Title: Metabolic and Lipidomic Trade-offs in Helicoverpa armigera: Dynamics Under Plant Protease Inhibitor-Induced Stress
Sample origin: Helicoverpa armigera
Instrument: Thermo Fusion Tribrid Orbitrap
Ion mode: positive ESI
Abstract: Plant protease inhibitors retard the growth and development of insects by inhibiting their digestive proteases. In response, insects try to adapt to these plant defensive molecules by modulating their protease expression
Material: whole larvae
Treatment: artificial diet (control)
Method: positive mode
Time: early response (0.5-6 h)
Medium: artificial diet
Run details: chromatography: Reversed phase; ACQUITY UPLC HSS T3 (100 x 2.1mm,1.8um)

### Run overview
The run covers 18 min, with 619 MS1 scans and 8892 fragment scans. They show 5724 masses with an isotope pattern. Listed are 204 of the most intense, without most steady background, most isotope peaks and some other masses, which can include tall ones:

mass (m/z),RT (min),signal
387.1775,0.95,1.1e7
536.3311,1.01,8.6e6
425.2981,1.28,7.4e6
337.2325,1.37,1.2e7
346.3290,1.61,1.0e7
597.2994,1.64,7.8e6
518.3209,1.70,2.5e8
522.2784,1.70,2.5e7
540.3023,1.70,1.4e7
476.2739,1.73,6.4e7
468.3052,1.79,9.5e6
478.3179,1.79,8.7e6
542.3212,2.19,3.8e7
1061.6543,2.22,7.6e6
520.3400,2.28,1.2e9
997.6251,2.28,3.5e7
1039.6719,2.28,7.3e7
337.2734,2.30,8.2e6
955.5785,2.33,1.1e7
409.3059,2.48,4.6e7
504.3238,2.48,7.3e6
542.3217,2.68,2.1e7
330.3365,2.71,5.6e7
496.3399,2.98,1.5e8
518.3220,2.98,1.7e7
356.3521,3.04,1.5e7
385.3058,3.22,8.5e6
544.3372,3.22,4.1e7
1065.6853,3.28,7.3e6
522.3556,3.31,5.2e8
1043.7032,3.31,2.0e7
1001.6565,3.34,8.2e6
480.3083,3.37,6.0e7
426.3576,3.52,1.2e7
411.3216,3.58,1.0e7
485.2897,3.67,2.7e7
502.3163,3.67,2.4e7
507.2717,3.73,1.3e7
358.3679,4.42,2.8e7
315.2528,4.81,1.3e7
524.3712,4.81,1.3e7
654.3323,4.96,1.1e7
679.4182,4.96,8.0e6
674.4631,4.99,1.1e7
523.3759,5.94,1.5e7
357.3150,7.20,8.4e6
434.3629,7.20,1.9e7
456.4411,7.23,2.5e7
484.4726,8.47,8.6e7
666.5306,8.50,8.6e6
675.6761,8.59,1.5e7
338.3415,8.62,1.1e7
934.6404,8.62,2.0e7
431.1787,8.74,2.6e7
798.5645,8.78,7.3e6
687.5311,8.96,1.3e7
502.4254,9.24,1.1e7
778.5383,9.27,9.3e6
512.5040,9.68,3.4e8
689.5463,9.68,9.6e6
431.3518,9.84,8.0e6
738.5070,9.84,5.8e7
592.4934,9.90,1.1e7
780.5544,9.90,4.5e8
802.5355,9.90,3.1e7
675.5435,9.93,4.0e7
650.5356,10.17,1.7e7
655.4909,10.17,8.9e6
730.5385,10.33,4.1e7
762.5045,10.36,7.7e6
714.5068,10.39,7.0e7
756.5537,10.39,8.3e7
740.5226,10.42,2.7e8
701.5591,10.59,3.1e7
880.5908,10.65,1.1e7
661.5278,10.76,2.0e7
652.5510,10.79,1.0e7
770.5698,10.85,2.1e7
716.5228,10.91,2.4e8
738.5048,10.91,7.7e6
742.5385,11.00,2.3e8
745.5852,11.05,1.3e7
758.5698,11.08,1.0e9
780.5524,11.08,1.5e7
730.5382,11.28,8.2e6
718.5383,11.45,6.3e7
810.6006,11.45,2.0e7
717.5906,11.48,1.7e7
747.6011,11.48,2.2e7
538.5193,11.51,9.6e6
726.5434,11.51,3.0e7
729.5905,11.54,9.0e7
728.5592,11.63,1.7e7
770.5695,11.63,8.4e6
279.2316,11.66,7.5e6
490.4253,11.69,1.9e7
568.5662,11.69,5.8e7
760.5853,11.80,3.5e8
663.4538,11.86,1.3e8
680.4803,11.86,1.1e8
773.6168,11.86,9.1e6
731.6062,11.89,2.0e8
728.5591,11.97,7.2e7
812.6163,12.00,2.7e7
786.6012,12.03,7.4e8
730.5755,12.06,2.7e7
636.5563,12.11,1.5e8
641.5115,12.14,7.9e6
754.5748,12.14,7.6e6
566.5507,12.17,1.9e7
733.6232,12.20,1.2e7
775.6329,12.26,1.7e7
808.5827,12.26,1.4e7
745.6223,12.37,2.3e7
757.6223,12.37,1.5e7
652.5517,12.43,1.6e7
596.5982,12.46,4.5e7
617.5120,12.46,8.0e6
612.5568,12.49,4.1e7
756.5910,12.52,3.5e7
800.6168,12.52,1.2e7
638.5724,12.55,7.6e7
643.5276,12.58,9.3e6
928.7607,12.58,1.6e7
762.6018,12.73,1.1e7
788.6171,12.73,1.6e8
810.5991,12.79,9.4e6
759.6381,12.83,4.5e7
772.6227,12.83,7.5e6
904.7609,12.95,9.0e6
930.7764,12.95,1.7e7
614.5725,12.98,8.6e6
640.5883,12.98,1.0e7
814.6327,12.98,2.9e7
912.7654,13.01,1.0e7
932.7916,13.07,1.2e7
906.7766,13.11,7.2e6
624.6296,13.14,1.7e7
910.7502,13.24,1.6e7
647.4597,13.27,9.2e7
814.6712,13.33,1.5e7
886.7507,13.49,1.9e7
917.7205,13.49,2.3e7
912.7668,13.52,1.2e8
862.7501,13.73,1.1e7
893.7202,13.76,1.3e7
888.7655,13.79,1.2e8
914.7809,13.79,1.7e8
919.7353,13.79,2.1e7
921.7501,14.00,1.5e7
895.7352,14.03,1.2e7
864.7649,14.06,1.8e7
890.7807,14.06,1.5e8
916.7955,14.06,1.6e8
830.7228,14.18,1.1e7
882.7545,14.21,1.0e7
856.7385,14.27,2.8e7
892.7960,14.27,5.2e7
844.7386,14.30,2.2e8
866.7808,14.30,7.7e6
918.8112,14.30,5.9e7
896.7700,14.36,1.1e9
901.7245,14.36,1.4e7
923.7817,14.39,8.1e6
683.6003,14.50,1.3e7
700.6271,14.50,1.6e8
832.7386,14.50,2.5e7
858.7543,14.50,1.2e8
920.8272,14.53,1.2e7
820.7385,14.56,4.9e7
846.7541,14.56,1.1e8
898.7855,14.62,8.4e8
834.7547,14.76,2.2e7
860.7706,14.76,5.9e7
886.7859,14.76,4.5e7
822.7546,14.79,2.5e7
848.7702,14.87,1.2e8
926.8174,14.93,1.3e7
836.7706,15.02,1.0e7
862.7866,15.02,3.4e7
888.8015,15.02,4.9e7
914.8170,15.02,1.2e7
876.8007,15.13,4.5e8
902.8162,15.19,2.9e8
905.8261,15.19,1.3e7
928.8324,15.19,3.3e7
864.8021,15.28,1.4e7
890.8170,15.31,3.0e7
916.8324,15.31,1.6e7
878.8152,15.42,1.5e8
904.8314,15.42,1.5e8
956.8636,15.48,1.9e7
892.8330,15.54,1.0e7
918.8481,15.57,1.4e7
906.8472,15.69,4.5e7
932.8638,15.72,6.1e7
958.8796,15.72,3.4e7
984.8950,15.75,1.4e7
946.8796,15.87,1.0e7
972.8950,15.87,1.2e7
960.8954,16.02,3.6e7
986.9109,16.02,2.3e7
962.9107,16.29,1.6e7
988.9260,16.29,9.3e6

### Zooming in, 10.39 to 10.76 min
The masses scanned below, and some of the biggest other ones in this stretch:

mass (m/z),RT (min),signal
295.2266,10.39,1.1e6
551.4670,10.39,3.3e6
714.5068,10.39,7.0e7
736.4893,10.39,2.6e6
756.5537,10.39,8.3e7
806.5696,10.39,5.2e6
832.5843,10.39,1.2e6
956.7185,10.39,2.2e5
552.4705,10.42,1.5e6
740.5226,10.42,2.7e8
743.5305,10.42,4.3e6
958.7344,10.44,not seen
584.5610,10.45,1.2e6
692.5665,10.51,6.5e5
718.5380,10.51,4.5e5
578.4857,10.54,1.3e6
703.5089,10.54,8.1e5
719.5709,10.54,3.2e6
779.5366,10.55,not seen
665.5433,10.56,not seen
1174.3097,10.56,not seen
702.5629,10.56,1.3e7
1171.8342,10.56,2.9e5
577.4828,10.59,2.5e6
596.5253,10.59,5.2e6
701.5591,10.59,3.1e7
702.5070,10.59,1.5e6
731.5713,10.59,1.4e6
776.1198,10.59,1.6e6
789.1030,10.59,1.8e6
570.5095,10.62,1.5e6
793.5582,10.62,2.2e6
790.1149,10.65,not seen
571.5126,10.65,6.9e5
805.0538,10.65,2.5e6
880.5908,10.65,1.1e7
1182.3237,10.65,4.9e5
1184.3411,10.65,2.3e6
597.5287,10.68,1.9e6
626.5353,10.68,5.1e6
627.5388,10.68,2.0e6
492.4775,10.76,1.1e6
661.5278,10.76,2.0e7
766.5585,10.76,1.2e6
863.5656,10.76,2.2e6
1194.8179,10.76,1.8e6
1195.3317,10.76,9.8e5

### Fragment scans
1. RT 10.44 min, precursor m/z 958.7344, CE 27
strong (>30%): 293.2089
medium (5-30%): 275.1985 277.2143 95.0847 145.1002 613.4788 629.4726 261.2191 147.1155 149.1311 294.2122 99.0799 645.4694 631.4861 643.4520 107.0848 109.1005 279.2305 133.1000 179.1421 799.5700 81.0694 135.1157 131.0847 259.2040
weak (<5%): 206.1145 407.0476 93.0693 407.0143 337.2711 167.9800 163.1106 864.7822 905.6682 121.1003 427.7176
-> Low-mass fragments fit 149.1311 C11H17+, 147.1155 C11H15+, 145.1002 C11H13+, 99.0799 C6H11O+, 95.0847 C7H11+.

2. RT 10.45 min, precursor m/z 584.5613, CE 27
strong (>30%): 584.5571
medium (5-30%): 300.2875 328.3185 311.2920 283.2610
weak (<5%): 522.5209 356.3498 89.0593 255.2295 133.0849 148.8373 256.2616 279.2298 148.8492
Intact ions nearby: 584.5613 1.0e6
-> Best ion formula, uncertain: C36H74NO4+. Confidence 0.73.

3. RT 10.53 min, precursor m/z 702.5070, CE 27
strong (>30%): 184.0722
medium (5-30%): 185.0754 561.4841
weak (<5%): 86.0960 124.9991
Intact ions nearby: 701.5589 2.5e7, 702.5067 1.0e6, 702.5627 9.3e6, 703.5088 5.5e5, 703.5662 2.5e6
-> Ion formula C38H73NO8P+; adduct and structure open. Confidence 1.00.

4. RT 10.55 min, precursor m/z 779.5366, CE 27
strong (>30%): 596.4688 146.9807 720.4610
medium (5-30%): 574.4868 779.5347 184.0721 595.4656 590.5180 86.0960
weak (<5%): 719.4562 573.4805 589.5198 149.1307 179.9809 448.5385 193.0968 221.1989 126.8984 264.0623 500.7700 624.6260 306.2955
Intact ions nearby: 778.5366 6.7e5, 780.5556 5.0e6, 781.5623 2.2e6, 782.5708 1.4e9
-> Precursor loses C3H9N to 720.4610. Low-mass fragments fit 86.0960 C5H12N+.

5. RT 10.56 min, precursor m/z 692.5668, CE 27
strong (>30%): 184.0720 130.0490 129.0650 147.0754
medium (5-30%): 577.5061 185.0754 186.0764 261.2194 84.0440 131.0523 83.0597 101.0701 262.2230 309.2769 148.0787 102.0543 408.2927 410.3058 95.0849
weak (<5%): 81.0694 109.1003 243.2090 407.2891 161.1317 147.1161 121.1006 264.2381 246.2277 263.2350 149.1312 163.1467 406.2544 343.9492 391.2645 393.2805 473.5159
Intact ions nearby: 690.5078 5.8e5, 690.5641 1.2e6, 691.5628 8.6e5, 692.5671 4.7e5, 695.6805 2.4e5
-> Best ion formula, uncertain: C37H79N3O6P+. Another ion of the same compound would help confirm this. Confidence 0.78.

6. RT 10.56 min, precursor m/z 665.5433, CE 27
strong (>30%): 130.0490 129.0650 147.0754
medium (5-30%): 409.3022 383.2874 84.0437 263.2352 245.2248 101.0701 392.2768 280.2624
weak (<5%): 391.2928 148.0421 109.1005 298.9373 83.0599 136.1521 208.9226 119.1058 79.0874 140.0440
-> Ion C39H73N2O6+, likely [M+H]+ of C39H72N2O6; structure open. Confidence 0.90.
Ranked candidates for C39H72N2O6 [M+H]+: CCCCCCCCC=CCCCCCCCC(=O)OC(CCCCCCCC)CCCCCCC(=O)NC(CCC(N)=O)C(=O)O (in silico), p=0.05; CCCCCCCCC=CCCCCCCCC(=O)OC(CCCCCCC)CCCCCCCC(=O)NC(CCC(N)=O)C(=O)O (in silico), p=0.05; none of these, p=0.90

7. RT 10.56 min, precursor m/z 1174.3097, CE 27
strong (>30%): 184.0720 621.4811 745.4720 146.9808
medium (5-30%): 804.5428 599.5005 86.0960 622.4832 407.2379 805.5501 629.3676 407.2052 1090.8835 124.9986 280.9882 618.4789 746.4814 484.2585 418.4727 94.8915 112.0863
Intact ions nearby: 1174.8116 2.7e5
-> Low-mass fragments fit 112.0863 C5H10N3+, 86.0960 C5H12N+.

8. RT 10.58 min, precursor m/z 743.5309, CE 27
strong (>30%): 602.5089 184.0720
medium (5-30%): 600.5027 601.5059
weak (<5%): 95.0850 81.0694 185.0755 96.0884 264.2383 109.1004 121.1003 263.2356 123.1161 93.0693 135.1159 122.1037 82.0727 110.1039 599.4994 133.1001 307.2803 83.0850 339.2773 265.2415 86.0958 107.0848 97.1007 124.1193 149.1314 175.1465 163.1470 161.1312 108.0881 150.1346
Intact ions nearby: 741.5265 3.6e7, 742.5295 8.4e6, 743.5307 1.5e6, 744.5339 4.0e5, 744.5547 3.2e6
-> Best ion formula, uncertain: C38H77N2NaO8P+. Another ion of the same compound would help confirm this. Confidence 0.60.

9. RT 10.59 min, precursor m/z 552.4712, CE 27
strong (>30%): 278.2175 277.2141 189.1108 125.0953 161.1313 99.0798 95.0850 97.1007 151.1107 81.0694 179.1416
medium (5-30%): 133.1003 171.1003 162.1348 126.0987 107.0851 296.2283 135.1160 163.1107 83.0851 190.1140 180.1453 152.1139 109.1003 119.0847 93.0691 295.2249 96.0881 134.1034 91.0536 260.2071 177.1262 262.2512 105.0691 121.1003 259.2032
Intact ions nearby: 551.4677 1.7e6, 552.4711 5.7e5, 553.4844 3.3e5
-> Best ion formula, uncertain: C34H63O5+. The selected precursor is its M+1 isotope peak. Confidence 0.66.

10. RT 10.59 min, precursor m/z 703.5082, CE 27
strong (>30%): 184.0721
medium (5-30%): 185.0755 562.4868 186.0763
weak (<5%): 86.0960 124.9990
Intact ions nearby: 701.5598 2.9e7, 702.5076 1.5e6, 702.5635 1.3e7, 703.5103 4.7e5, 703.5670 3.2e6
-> Ion formula C38H73NO8P+; adduct and structure open. The selected precursor is its M+1 isotope peak. Confidence 0.97. The spectrum may be mixed.

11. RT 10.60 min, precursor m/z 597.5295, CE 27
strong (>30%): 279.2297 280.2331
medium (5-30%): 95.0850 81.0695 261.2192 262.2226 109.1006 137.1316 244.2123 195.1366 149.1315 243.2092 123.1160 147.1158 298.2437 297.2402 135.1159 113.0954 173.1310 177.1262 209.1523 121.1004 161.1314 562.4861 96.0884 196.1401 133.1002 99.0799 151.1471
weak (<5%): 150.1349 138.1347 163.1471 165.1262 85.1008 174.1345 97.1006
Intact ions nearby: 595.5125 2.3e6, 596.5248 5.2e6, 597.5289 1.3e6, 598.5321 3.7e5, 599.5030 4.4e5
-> Ion C36H70NO5+, likely [M+NH4]+ of C36H66O5; structure open. The selected precursor is its M+1 isotope peak. Confidence 0.88.

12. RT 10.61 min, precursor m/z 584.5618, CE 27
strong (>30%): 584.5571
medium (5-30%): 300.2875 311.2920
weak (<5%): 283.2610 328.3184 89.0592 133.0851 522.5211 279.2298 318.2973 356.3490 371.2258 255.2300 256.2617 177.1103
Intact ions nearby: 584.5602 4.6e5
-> Fragment formulas: 328.3184 C20H42NO2+, 311.2920 C20H39O2+, 300.2875 C18H38NO2+, 283.2610 C18H35O2+. Best ion formula, uncertain: C36H74NO4+. Confidence 0.73.

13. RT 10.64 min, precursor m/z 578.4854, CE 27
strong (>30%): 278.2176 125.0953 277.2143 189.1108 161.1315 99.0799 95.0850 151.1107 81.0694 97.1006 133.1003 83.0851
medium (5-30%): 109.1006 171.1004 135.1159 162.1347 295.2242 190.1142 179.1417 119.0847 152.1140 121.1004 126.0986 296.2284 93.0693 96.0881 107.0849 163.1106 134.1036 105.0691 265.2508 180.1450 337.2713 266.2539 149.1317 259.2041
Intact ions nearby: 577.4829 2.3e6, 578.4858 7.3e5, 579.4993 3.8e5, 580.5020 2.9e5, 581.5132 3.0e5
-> Low-mass fragments fit 161.1315 C12H17+, 151.1107 C10H15O+, 125.0953 C8H13O+, 99.0799 C6H11O+, 95.0850 C7H11+.

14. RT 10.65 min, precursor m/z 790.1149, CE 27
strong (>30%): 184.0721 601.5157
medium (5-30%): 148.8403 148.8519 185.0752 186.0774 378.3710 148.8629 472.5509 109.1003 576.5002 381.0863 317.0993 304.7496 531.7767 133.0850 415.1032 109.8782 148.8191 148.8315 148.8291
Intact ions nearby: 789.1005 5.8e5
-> Low-mass fragments fit 133.0850 C6H13O3+, 109.1003 C8H13+.

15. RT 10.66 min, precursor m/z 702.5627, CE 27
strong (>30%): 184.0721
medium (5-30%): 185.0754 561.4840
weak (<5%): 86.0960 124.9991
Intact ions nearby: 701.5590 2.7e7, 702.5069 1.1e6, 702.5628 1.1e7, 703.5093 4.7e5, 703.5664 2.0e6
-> [M+H]+ of SM 34:2;O2, C39H77N2O6P. The selected precursor is its M+1 isotope peak. Confidence 0.93.

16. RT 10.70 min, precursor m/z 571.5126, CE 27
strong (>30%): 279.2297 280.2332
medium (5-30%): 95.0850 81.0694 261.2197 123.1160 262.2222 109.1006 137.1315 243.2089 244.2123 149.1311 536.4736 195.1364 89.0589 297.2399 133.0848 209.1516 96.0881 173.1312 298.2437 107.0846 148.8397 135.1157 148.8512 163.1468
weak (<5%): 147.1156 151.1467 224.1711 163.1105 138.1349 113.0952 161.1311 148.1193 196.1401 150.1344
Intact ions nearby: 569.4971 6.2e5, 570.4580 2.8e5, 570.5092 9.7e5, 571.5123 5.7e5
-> Ion C34H68NO5+, likely [M+NH4]+ of C34H64O5; structure open. The selected precursor is its M+1 isotope peak. Confidence 0.73.

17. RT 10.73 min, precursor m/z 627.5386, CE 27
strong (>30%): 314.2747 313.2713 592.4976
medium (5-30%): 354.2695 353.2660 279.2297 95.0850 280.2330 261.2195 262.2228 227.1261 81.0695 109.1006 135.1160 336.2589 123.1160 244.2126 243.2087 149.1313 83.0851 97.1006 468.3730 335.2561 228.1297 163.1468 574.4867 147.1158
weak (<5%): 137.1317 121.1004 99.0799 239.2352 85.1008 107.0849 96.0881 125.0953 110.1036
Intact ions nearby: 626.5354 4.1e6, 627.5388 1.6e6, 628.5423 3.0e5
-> Ion formula C37H72NO6+; adduct and structure open. The selected precursor is its M+1 isotope peak.

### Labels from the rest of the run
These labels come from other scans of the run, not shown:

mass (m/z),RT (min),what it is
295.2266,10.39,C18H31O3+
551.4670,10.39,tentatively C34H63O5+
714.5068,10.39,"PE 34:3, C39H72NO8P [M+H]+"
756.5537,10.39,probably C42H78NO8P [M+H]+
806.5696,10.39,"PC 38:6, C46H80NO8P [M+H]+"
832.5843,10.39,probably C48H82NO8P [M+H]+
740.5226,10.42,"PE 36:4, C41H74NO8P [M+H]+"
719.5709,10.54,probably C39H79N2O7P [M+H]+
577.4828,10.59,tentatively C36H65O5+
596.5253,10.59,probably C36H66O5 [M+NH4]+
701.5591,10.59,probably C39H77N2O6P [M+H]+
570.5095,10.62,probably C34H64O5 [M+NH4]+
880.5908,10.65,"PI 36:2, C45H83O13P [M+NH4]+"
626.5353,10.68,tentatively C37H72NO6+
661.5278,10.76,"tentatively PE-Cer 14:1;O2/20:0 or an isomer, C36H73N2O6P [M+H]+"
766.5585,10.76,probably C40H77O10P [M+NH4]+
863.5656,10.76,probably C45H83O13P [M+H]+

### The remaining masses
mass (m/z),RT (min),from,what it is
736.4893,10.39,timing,probably [M+Na]+ of the molecule that gives 714.5068 (PE 34:3)
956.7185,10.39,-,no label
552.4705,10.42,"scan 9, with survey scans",probably an isotope peak of 551.4670
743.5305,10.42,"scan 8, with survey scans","probably an isotope peak of 740.5226, and not the ion that its scan alone suggests"
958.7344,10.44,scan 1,no label
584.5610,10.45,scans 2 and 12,tentatively C36H74NO4+
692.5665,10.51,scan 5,tentatively C37H79N3O6P+
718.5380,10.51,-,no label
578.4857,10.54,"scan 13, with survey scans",probably an isotope peak of 577.4828
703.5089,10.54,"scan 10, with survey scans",probably an isotope peak of 702.5070
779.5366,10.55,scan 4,no label
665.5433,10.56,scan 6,"probably C39H72N2O6 [M+H]+ (not in the survey scan, so doubtful)"
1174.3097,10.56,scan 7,no label
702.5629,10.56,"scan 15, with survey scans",probably an isotope peak of 701.5591
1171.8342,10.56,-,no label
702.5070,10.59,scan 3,C38H73NO8P+
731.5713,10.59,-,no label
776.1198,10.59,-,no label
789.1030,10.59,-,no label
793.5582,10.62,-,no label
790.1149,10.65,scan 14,no label
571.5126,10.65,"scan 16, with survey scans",probably an isotope peak of 570.5095
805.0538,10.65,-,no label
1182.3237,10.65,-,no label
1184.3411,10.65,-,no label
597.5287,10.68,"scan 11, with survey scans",probably an isotope peak of 596.5253
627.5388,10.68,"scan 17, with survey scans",probably an isotope peak of 626.5353
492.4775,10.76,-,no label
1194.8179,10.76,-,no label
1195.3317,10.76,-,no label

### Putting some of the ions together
- At 10.39 min, 2 masses probably come from one molecule, PE 34:3 (C39H72NO8P): 714.5068 [M+H]+ and 736.4893 [M+Na]+.